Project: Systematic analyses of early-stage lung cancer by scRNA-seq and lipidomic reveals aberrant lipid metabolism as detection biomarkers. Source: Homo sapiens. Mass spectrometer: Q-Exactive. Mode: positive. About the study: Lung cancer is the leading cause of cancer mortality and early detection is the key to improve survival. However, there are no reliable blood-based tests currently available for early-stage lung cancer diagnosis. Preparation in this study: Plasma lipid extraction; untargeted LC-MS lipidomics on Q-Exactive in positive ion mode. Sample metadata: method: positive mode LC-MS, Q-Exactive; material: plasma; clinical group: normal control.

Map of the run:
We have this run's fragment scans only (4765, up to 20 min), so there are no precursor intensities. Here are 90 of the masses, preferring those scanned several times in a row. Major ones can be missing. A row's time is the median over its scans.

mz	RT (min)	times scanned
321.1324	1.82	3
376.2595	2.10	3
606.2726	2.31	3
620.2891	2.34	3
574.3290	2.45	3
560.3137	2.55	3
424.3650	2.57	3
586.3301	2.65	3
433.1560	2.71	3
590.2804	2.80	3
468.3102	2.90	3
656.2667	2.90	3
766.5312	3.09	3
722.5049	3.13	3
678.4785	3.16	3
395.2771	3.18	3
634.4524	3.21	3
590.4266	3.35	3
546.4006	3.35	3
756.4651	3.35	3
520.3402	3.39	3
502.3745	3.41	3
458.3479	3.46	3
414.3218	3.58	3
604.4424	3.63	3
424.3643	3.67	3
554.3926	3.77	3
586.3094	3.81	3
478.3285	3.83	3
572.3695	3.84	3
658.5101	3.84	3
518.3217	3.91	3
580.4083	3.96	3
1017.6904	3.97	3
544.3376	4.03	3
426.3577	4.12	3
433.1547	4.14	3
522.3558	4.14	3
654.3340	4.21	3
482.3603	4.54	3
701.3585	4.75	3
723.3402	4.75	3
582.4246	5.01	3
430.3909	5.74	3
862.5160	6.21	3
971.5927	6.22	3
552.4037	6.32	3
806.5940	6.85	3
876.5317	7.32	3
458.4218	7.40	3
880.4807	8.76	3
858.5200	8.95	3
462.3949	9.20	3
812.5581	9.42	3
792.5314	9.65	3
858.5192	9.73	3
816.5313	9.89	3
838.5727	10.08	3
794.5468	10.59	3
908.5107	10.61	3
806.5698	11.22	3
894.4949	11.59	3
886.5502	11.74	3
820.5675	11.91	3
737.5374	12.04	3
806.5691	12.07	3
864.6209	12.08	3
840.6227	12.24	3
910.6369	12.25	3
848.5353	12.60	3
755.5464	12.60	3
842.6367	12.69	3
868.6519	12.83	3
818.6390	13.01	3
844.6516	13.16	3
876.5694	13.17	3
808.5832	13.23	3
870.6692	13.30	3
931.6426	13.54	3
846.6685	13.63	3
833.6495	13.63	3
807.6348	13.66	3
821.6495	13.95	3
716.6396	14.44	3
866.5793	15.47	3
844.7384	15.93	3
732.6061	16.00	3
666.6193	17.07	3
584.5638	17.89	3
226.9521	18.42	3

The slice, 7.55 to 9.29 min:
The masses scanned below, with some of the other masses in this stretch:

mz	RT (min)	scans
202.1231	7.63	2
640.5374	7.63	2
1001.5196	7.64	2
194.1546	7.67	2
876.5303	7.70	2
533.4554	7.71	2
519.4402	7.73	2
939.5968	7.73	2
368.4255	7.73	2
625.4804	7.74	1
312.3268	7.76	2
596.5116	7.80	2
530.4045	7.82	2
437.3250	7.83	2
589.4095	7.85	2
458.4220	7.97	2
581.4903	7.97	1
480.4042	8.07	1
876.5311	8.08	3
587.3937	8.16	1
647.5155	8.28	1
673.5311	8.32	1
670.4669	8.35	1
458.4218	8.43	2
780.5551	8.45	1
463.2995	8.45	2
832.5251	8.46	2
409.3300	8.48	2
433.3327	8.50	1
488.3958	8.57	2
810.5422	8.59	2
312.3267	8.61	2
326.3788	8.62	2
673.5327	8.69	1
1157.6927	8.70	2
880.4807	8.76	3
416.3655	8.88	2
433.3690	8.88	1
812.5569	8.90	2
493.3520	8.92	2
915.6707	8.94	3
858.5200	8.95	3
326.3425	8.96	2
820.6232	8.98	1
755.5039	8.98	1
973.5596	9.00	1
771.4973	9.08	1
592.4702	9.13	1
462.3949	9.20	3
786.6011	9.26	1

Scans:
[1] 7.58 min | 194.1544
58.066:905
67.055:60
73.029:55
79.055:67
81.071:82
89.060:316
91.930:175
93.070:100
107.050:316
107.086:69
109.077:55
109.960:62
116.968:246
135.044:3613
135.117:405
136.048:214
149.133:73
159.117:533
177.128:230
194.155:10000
Ion C12H20NO+, likely [M+H]+ of C12H19NO; structure open.

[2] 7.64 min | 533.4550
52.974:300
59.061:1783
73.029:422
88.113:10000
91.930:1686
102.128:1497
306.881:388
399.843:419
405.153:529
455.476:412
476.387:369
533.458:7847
The ion is C32H62NaO4+. This ion alone may not settle the call. Much of the strong signal is not assigned to this ion.

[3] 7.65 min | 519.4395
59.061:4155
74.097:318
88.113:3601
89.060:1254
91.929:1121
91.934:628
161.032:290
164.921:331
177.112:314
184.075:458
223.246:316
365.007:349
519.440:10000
The ion is C31H60NaO4+. This ion alone may not settle the call.

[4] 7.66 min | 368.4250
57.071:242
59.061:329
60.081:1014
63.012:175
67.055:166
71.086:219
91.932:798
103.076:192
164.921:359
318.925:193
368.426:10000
Ion C25H54N+, likely [M]+ of C25H54N; structure open.

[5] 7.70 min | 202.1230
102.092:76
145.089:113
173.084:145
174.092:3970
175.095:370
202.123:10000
[M+H]+ of C13H15NO; best candidate, uncertain: 6-ethoxy-2,4-dimethylquinoline, CCOc1ccc2nc(C)cc(C)c2c1.
Structure candidates for C13H15NO [M+H]+, most likely first:
  6-ethoxy-2,4-dimethylquinoline, CCOc1ccc2nc(C)cc(C)c2c1 (67%)
  other (33%)
Peak assignments:
  m/z 174.092 C11H12NO+
  m/z 202.123 C13H16NO+ (precursor)

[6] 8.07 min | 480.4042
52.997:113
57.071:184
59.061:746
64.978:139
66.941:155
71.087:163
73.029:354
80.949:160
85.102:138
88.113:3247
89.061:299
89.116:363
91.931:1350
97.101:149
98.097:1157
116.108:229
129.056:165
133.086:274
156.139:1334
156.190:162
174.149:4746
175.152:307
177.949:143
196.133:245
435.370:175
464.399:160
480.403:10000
The ion is C27H55NNaO4+. This ion alone may not settle the call.
Peak assignments:
  m/z 73.029 C3H5O2+
  m/z 88.113 C5H14N+
  m/z 98.097 C6H12N+
  m/z 116.108 C6H14NO+
  m/z 156.139 C9H18NO+
  m/z 174.149 C9H20NO2+
  m/z 480.403 C27H55NNaO4+ (precursor)

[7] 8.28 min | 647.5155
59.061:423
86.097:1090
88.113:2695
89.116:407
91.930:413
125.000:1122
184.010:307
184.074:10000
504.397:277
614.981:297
sphingomyelin; SM 30:1;O2; C35H71N2O6P; [M+H]+.
Peak assignments:
  m/z 59.061 C2H7N2+
  m/z 86.097 C5H12N+
  m/z 88.113 C5H14N+
  m/z 184.074 C5H15NO4P+

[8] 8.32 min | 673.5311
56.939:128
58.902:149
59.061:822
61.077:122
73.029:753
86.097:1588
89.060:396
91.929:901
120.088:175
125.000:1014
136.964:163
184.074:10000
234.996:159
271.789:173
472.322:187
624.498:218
Fragments are those of a sphingomyelin. Mass fits SM 32:2;O2, C37H73N2O6P, as [M+H]+. Only the total of carbons and double bonds is known.
Peak assignments:
  m/z 59.061 C2H7N2+
  m/z 73.029 C3H5O2+
  m/z 86.097 C5H12N+
  m/z 125.000 C2H6O4P+
  m/z 184.074 C5H15NO4P+

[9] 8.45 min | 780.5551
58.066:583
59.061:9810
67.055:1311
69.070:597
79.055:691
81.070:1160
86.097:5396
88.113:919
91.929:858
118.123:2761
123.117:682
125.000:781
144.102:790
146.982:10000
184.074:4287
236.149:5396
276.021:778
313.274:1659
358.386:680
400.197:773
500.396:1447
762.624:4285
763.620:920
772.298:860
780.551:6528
Ion formula probably C44H79NO8P+.

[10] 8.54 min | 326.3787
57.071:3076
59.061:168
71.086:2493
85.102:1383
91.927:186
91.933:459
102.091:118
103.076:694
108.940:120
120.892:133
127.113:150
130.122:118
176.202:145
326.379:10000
The ion is C22H48N+.
Peak assignments:
  m/z 57.071 C4H9+
  m/z 71.086 C5H11+
  m/z 85.102 C6H13+
  m/z 326.379 C22H48N+ (precursor)

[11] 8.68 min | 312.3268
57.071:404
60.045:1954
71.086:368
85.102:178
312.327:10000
Ion C20H42NO+, likely [M+H]+ of C20H41NO; structure open.
Structure candidates for C20H41NO [M+H]+, most likely first:
  N-octadecylacetamide, CCCCCCCCCCCCCCCCCCNC(C)=O (56%)
  other (44%)
Peak assignments:
  m/z 57.071 C4H9+
  m/z 60.045 C2H6NO+
  m/z 71.086 C5H11+
  m/z 85.102 C6H13+
  m/z 312.327 C20H42NO+ (precursor)

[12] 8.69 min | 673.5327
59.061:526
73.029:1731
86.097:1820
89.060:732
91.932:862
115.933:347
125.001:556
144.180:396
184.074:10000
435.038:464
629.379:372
Ion C37H74N2O6P+, likely [M+H]+ of C37H73N2O6P; structure open. Class: Sphingolipids.
Peak assignments:
  m/z 59.061 C2H7N2+
  m/z 73.029 C3H5O2+
  m/z 86.097 C5H12N+
  m/z 125.001 C2H6O4P+
  m/z 184.074 C5H15NO4P+

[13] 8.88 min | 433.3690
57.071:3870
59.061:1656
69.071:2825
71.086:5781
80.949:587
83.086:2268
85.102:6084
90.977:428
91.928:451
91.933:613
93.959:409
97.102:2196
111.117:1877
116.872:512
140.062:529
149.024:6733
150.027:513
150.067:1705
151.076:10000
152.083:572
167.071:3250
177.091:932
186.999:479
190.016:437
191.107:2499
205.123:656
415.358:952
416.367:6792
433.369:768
The ion is C28H49O3+.
Structure candidates for C28H48O3 [M+H]+, most likely first:
  beta-Tocopheryl quinone, CC1=CC(=O)C(C)=C(CCC(C)(O)CCCC(C)CCCC(C)CCCC(C)C)C1=O (12%)
  CC1=C(C)C2(O)OC(C)(CCCC(C)CCCC(C)CCCC(C)C)CCC2=CC1=O (12%)
  gamma-tocopherylquinone, CC1=C(C)C(=O)C(CCC(C)(O)CCCC(C)CCCC(C)CCCC(C)C)=CC1=O (6%)
  other (70%)
Peak assignments:
  m/z 57.071 C4H9+
  m/z 69.071 C5H9+
  m/z 71.086 C5H11+
  m/z 83.086 C6H11+
  m/z 85.102 C6H13+
  m/z 97.102 C7H13+
  m/z 111.117 C8H15+
  m/z 151.076 C9H11O2+
  m/z 167.071 C9H11O3+
  m/z 177.091 C11H13O2+
  m/z 191.107 C12H15O2+
  m/z 205.123 C13H17O2+
  m/z 415.358 C28H47O2+
  m/z 433.369 C28H49O3+ (precursor)

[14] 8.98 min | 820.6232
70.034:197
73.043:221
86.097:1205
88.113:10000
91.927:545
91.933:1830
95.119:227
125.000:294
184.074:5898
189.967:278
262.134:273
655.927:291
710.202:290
Level 3: PC O-40:6 | C48H86NO7P | [M+H]+. Only the total of carbons and double bonds is known.
Peak assignments:
  m/z 86.097 C5H12N+
  m/z 88.113 C5H14N+
  m/z 184.074 C5H15NO4P+

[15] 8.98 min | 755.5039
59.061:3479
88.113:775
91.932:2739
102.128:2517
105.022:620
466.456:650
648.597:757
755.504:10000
Fragments with one fitting formula: 102.128 C6H16N+, 88.113 C5H14N+, 59.061 C2H7N2+.

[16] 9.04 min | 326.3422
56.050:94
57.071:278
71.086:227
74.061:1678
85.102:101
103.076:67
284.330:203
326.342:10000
Ion C21H44NO+, likely [M+H]+ of C21H43NO; structure open.
Structure candidates for C21H43NO [M+H]+, most likely first:
  N-methyl-N-octadecylacetamide, CCCCCCCCCCCCCCCCCCN(C)C(C)=O (48%)
  other (52%)
Peak assignments:
  m/z 56.050 C3H6N+
  m/z 57.071 C4H9+
  m/z 71.086 C5H11+
  m/z 74.061 C3H8NO+
  m/z 85.102 C6H13+
  m/z 326.342 C21H44NO+ (precursor)

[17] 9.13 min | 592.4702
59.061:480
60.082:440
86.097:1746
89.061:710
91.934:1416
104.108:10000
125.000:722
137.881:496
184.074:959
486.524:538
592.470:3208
[M+H]+ of LPC O-24:1, C32H66NO6P.
Peak assignments:
  m/z 60.082 C3H10N+
  m/z 86.097 C5H12N+
  m/z 104.108 C5H14NO+
  m/z 125.000 C2H6O4P+
  m/z 184.074 C5H15NO4P+
  m/z 592.470 C32H67NO6P+ (precursor)

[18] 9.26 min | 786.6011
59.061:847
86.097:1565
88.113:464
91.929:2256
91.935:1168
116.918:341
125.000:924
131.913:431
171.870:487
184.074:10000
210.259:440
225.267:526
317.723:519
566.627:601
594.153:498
Level 3: PC 36:2 | C44H84NO8P | [M+H]+.
Peak assignments:
  m/z 86.097 C5H12N+
  m/z 88.113 C5H14N+
  m/z 125.000 C2H6O4P+
  m/z 184.074 C5H15NO4P+
  m/z 566.627 C38H80NO+

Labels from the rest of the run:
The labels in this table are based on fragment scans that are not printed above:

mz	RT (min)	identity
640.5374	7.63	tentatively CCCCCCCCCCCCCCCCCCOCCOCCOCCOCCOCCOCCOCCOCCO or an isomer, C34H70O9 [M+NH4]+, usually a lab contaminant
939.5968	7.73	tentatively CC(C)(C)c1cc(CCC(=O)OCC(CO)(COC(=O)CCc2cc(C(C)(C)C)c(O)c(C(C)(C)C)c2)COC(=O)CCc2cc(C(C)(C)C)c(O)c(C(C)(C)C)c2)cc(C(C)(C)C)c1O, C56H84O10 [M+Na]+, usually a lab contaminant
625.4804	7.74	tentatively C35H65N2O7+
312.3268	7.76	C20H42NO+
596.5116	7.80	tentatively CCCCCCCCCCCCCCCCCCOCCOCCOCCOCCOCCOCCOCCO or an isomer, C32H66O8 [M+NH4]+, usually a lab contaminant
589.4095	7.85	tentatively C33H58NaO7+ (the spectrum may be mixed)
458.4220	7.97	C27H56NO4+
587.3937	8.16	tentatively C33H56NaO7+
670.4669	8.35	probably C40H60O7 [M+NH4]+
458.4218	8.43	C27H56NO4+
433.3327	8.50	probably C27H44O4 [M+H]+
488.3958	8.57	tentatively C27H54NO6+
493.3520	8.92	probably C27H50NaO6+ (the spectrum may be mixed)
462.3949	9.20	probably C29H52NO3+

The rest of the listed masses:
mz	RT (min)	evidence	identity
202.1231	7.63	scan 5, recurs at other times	tentatively 6-ethoxy-2,4-dimethylquinoline, C13H15NO [M+H]+ (perhaps background, or a peak's tail)
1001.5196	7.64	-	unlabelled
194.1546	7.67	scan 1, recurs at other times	probably C12H19NO [M+H]+ (perhaps background, or a peak's tail)
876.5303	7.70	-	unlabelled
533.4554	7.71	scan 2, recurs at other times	probably C32H62NaO4+ (the spectrum may be mixed) (perhaps background, or a peak's tail)
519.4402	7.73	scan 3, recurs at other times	probably C31H60NaO4+ (perhaps background, or a peak's tail)
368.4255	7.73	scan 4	probably C25H54N [M]+
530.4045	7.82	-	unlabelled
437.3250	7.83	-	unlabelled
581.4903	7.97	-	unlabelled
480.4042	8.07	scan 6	probably C27H55NNaO4+
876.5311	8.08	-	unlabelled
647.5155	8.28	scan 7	SM 30:1;O2, C35H71N2O6P [M+H]+
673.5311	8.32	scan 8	SM 32:2;O2, C37H73N2O6P [M+H]+
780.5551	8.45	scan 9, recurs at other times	tentatively C44H79NO8P+ (perhaps background, or a peak's tail)
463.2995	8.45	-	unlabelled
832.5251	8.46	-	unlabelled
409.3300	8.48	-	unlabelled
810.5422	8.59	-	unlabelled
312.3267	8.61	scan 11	probably C20H41NO [M+H]+
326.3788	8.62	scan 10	C22H48N+
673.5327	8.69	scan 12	probably C37H73N2O6P [M+H]+
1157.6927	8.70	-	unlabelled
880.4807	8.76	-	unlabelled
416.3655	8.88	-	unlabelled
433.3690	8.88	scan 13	C28H49O3+
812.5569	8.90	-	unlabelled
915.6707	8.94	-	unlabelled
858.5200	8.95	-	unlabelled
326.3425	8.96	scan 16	probably C21H43NO [M+H]+
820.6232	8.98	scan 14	PC O-40:6, C48H86NO7P [M+H]+
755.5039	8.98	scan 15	unlabelled
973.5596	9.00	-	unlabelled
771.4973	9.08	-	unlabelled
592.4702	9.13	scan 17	LPC O-24:1, C32H66NO6P [M+H]+
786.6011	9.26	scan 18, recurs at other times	PC 36:2, C44H84NO8P [M+H]+ (perhaps background, or a peak's tail)